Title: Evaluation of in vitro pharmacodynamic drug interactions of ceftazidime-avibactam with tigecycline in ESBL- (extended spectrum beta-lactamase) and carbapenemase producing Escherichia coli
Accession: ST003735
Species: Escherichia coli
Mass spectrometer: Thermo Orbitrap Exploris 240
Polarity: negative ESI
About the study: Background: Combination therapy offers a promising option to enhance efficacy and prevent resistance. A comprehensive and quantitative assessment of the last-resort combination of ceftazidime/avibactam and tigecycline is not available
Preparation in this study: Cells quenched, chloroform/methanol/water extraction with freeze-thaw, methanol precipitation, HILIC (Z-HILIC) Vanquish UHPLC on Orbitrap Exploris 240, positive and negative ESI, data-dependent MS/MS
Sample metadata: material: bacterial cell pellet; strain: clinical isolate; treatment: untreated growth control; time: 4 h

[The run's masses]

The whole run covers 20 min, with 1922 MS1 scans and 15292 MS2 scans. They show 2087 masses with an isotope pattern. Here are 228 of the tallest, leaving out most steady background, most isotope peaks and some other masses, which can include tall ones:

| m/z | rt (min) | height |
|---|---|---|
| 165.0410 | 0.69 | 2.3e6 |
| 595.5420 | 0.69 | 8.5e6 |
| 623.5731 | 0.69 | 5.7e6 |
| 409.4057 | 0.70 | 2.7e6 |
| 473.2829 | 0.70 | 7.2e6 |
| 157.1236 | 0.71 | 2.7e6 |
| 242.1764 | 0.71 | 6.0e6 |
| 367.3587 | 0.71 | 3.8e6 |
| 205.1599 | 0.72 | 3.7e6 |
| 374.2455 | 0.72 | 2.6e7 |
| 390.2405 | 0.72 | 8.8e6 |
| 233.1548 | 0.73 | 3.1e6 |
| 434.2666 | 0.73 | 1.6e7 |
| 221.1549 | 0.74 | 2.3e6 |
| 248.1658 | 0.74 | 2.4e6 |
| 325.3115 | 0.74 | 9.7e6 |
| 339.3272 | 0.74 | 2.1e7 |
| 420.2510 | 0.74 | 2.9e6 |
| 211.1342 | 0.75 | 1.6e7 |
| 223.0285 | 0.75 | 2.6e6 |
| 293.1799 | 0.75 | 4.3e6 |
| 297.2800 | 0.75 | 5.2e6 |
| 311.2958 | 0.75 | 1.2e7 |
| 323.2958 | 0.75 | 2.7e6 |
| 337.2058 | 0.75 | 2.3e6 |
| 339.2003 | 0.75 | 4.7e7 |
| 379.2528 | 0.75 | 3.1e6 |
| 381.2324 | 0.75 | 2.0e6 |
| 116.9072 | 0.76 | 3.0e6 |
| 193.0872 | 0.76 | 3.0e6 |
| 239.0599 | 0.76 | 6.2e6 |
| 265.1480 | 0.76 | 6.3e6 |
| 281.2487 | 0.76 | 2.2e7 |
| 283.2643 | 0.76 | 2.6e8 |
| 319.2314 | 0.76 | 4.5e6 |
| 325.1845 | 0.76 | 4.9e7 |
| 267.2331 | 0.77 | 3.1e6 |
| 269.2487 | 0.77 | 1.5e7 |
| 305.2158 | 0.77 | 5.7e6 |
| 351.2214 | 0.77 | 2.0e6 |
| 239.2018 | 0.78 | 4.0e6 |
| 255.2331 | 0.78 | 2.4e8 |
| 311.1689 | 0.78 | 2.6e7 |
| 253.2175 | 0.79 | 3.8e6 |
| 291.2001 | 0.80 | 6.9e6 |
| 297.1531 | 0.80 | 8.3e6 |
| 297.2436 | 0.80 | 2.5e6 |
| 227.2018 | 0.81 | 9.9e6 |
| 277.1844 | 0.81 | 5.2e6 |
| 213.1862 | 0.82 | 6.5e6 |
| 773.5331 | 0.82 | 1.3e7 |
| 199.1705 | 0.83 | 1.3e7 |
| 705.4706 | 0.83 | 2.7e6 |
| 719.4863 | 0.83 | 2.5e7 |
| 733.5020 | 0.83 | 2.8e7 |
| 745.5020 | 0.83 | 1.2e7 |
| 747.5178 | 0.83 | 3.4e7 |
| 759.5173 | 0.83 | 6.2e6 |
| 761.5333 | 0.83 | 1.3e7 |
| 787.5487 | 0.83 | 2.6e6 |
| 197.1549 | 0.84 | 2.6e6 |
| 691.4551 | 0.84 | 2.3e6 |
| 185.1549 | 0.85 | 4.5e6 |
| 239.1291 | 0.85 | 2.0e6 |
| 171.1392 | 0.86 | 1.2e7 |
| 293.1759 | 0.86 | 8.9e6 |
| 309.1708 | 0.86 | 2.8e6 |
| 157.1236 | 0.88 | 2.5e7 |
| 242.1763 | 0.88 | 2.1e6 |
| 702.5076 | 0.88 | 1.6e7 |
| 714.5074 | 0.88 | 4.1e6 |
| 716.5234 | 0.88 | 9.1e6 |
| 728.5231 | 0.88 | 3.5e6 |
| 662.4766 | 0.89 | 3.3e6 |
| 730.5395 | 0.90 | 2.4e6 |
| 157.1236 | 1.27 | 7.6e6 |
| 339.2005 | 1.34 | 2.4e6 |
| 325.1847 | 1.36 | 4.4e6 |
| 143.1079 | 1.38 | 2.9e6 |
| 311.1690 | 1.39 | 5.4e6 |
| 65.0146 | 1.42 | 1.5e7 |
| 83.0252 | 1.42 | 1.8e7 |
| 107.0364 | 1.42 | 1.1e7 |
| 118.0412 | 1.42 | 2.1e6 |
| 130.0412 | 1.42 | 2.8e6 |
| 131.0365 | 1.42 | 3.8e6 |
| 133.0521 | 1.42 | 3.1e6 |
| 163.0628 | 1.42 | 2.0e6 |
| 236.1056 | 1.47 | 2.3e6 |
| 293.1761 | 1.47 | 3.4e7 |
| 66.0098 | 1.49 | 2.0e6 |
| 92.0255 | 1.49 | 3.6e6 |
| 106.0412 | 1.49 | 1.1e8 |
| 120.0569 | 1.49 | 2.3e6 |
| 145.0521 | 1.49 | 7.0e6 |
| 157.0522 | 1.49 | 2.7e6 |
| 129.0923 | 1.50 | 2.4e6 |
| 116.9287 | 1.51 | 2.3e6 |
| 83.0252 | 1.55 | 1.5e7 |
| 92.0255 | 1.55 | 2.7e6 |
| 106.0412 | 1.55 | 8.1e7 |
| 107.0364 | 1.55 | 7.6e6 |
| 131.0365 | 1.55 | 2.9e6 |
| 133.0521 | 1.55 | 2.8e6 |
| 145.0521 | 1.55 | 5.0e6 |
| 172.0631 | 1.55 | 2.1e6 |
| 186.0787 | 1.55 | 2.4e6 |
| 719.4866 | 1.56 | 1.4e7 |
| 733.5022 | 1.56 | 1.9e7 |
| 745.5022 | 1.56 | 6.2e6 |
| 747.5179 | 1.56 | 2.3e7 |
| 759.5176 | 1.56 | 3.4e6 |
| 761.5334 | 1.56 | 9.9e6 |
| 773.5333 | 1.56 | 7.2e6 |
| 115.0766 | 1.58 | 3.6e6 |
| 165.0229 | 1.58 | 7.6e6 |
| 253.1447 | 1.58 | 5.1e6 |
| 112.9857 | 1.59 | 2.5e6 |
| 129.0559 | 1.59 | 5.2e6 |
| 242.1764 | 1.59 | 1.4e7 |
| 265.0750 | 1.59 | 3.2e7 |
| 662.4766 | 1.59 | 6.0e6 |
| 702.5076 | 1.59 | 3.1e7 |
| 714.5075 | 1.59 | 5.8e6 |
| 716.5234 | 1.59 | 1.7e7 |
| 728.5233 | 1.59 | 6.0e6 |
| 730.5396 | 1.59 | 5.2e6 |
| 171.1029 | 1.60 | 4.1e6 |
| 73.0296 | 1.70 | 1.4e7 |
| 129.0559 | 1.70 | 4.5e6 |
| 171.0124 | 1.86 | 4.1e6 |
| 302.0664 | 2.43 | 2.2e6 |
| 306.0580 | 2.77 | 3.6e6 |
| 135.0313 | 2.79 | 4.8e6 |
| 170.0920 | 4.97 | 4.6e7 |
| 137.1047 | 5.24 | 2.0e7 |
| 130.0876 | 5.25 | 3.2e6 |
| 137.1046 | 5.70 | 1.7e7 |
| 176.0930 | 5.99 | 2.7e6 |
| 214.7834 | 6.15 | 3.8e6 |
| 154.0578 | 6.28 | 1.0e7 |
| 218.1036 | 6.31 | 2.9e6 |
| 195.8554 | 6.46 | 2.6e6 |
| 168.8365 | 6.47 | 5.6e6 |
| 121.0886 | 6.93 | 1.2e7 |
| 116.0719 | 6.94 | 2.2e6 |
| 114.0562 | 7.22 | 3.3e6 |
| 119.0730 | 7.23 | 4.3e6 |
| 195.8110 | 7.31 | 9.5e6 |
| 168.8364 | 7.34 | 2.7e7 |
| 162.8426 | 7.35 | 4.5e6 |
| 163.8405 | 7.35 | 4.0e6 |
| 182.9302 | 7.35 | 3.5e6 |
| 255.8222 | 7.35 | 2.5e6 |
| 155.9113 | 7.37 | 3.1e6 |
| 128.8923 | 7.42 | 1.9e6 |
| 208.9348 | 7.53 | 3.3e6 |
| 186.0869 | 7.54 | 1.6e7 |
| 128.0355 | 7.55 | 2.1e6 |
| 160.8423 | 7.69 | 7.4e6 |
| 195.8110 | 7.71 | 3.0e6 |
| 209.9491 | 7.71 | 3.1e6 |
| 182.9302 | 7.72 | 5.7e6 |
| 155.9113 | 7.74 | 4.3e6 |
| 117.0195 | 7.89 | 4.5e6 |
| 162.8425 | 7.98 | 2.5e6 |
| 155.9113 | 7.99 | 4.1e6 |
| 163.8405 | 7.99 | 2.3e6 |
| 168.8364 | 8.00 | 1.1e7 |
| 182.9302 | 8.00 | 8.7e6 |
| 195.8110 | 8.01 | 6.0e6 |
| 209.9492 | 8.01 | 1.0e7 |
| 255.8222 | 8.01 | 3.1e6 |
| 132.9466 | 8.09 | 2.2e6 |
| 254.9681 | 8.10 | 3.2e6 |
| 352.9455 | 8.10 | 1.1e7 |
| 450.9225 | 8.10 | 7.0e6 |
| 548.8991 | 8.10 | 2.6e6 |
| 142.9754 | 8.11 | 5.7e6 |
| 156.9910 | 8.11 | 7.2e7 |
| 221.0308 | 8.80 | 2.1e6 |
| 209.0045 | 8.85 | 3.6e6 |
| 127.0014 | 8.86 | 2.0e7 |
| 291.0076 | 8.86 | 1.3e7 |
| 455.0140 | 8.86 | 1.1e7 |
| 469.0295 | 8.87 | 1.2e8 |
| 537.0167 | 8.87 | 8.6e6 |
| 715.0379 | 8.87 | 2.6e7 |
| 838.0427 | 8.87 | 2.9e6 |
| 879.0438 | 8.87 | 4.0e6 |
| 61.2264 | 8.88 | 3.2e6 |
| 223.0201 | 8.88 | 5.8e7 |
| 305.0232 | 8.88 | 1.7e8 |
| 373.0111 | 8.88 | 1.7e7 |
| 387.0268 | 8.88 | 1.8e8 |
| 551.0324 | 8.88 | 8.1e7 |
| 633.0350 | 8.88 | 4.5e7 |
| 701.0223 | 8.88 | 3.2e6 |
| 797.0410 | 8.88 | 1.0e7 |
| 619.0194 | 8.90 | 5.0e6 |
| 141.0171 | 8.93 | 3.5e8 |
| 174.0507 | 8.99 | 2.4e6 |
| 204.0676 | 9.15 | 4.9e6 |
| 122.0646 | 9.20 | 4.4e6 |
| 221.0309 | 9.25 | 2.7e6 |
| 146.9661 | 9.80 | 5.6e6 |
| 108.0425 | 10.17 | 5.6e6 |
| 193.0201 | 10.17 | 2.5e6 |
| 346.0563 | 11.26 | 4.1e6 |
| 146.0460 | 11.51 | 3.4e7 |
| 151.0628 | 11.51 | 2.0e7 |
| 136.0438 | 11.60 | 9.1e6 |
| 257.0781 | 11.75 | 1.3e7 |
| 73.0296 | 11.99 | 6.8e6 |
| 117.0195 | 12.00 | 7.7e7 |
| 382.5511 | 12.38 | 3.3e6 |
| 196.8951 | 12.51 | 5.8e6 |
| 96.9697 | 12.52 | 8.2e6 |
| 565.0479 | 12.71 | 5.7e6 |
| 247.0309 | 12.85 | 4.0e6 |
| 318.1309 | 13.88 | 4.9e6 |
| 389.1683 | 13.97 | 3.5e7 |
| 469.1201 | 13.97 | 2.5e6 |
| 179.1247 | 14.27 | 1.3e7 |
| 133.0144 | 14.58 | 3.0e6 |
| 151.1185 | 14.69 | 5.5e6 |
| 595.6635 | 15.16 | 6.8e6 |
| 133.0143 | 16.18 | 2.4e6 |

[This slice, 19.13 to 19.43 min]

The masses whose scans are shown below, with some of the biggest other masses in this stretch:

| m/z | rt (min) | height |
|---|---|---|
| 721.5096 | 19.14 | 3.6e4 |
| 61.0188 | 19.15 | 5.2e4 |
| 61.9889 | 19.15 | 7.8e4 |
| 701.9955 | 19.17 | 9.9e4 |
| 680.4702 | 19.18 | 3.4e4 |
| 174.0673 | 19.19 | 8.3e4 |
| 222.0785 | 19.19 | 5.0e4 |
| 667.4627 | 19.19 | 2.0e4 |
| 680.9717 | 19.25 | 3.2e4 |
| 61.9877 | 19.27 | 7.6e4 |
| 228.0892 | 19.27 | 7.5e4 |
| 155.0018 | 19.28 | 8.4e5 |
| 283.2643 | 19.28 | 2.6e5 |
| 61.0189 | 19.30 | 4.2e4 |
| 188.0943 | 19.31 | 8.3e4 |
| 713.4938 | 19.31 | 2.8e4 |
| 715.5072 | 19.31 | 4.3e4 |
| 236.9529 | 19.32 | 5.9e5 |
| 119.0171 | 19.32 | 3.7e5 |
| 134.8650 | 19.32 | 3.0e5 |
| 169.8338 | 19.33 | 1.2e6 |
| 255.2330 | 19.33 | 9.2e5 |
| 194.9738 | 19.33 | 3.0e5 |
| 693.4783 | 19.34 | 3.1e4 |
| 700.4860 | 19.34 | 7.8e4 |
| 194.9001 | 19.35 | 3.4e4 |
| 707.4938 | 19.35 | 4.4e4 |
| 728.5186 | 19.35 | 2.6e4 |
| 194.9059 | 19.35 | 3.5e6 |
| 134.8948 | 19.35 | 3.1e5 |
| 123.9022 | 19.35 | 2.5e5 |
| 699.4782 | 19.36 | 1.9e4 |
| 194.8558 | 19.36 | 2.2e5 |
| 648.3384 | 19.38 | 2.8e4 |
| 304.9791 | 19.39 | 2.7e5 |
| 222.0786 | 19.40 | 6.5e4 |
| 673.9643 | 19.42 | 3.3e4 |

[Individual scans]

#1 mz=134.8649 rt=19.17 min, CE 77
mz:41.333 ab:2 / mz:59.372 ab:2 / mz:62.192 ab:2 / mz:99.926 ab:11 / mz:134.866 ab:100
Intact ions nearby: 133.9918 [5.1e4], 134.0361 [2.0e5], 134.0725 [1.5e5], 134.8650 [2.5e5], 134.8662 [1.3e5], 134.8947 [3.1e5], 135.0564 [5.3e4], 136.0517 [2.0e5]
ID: Likely inorganic or metal-containing ion. A better scan would help confirm this. The spectrum may be mixed.

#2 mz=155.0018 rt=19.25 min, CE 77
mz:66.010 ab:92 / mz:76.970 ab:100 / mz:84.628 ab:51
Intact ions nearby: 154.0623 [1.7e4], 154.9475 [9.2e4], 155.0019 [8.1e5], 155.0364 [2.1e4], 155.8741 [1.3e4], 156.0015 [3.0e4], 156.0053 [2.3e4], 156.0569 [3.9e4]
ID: Tentative composition C3H7O5S-. A better scan would help confirm this.

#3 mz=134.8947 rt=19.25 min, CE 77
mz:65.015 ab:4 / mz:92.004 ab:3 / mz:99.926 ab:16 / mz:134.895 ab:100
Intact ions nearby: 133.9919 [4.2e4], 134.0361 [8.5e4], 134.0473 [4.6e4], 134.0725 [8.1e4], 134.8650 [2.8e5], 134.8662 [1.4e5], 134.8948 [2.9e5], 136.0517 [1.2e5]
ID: Likely inorganic or metal-containing ion. A better scan would help confirm this. The spectrum may be mixed.

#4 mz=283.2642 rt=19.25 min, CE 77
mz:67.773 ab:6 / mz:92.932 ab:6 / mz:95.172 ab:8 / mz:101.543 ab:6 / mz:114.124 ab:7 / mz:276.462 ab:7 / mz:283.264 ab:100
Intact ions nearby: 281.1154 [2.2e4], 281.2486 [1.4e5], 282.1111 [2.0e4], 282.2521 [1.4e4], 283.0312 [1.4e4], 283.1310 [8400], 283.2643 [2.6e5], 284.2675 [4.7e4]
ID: Composition C18H35O2-; not identified further. A better scan would help confirm this.

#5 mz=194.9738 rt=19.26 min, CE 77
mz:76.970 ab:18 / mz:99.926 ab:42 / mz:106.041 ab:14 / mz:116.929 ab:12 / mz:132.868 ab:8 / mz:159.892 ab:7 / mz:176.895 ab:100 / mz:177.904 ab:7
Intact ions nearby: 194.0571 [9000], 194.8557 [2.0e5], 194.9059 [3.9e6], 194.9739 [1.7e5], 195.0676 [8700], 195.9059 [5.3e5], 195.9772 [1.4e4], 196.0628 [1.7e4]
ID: Likely inorganic or metal-containing ion. The spectrum may be mixed.

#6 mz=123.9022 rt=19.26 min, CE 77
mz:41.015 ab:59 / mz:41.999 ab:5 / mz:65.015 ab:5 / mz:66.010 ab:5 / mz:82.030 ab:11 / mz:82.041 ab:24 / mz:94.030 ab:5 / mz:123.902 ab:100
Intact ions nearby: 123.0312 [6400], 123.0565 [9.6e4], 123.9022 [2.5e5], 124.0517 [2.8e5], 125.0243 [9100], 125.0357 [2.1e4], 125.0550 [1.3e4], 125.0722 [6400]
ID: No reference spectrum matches. No confident formula. The spectrum may be mixed.

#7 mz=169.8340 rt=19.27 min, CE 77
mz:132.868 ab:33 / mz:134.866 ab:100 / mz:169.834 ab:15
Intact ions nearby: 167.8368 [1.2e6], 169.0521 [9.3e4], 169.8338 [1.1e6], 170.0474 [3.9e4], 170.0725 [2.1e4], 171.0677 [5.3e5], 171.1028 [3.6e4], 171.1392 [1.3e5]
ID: Likely inorganic or metal-containing ion. A better scan would help confirm this.

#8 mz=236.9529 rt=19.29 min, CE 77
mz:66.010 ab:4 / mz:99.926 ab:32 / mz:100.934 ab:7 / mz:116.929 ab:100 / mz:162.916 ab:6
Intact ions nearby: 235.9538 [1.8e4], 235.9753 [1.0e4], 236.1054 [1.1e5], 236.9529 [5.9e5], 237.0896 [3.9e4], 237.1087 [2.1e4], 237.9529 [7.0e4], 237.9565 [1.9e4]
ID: Likely inorganic or metal-containing ion. A better scan would help confirm this.

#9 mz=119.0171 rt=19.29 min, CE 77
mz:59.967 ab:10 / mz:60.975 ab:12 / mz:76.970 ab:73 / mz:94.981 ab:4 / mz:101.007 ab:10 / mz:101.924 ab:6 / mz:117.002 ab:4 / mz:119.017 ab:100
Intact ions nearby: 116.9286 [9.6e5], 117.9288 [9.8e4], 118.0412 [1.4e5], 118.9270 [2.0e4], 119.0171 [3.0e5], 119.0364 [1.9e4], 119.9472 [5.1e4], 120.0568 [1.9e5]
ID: Tentative composition C4H7O2S-. Class: Sulfonyls.

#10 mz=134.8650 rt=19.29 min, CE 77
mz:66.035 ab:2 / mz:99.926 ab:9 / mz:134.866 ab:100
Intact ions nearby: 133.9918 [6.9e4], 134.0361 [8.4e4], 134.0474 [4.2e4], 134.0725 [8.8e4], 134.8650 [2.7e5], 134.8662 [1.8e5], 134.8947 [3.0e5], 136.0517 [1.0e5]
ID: Likely inorganic or metal-containing ion. A better scan would help confirm this. The spectrum may be mixed.

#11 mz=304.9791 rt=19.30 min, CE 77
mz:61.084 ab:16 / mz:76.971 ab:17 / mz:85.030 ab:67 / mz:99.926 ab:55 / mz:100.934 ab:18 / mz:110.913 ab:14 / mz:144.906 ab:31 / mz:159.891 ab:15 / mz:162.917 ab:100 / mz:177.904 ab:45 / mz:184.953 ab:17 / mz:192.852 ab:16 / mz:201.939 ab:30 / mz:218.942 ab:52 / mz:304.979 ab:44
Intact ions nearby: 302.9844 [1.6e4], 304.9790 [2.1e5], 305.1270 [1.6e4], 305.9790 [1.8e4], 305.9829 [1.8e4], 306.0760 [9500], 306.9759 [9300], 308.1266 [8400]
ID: Likely inorganic or metal-containing ion.

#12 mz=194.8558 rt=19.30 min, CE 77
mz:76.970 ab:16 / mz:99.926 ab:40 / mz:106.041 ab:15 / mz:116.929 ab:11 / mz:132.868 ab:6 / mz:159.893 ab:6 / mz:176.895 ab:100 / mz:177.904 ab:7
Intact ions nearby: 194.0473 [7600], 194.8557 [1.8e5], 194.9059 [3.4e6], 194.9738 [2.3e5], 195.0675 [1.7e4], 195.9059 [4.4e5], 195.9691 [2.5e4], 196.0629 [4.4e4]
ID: Likely inorganic or metal-containing ion. The spectrum may be mixed.

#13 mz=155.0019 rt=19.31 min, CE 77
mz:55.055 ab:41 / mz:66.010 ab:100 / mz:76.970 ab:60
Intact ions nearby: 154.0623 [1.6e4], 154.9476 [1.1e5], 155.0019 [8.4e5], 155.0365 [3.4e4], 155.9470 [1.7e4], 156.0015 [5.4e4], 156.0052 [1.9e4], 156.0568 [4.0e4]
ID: Tentative composition C3H7O5S-. A better scan would help confirm this.

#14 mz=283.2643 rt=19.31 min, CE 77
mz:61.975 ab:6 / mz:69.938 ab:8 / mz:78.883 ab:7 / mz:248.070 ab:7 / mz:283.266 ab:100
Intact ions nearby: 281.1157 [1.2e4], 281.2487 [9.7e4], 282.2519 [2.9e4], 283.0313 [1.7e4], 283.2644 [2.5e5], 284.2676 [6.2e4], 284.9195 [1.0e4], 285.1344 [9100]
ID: Composition C18H35O2-; not identified further.

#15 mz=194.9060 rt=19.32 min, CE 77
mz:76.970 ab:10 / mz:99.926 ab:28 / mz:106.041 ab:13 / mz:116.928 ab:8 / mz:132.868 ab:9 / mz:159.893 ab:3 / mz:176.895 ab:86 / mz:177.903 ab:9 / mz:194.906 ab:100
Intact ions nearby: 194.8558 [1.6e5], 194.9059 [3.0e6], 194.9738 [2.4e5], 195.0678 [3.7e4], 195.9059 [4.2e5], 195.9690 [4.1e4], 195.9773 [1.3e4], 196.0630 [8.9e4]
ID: Likely inorganic or metal-containing ion.

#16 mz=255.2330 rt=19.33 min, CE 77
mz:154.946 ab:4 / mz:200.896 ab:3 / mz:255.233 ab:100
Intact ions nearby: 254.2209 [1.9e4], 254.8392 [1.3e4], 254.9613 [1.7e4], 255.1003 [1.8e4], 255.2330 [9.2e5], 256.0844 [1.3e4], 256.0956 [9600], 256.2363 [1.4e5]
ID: Composition C16H31O2-; not identified further. A better scan would help confirm this.

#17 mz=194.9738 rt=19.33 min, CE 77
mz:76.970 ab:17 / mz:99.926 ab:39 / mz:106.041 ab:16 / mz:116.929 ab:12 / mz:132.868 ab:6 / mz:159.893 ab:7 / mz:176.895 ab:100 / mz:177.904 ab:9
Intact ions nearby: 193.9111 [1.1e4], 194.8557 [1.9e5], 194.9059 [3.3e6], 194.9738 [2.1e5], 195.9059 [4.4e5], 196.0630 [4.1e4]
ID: Likely inorganic or metal-containing ion. The spectrum may be mixed.

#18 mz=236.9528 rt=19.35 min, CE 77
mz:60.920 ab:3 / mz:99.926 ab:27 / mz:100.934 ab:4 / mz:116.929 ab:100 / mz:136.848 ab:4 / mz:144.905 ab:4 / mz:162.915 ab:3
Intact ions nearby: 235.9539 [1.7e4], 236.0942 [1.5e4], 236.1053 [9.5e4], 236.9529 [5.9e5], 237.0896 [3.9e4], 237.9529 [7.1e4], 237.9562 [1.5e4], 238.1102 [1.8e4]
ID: Likely inorganic or metal-containing ion. A better scan would help confirm this.

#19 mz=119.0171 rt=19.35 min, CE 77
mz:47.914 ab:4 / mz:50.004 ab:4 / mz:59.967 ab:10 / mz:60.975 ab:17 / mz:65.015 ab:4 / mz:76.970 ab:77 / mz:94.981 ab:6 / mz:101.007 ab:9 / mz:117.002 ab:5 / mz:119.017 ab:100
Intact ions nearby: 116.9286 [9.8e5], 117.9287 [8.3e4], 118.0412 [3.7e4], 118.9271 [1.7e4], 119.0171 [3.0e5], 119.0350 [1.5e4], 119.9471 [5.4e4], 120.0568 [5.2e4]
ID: Tentative composition C4H7O2S-. Class: Sulfonyls.

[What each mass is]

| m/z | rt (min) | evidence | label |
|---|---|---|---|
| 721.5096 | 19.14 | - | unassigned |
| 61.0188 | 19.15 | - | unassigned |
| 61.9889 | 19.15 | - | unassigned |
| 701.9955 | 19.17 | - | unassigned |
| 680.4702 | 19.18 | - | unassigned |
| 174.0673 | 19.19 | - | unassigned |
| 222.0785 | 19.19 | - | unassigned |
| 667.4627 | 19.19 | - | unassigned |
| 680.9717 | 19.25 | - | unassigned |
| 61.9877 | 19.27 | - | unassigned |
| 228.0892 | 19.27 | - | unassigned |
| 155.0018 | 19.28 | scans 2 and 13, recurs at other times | tentatively C3H7O5S- (perhaps background, or a peak's tail) |
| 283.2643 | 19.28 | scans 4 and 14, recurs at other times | probably C18H35O2- (perhaps background, or a peak's tail) |
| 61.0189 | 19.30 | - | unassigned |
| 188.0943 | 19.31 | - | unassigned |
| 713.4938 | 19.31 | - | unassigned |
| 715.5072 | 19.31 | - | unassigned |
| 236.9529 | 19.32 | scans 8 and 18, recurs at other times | probably an inorganic or metal-containing ion (perhaps background, or a peak's tail) |
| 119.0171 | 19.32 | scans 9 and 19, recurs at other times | tentatively C4H7O2S- (perhaps background, or a peak's tail) |
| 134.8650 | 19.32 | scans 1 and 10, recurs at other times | probably an inorganic or metal-containing ion (perhaps background, or a peak's tail) |
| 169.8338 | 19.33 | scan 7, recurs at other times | probably an inorganic or metal-containing ion (perhaps background, or a peak's tail) |
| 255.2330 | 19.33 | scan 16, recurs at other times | probably C16H31O2- (perhaps background, or a peak's tail) |
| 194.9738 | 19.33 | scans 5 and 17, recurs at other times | probably an inorganic or metal-containing ion (perhaps background, or a peak's tail) |
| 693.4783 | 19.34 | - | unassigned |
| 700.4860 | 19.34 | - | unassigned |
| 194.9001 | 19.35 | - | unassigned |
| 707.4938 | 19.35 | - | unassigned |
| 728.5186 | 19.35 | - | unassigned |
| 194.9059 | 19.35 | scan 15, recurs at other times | probably an inorganic or metal-containing ion (perhaps background, or a peak's tail) |
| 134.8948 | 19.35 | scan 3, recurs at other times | probably an inorganic or metal-containing ion (perhaps background, or a peak's tail) |
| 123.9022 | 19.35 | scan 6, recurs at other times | unassigned (perhaps background, or a peak's tail) |
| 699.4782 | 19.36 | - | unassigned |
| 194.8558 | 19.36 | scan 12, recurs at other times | probably an inorganic or metal-containing ion (perhaps background, or a peak's tail) |
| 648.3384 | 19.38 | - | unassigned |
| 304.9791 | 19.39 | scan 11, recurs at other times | probably an inorganic or metal-containing ion (perhaps background, or a peak's tail) |
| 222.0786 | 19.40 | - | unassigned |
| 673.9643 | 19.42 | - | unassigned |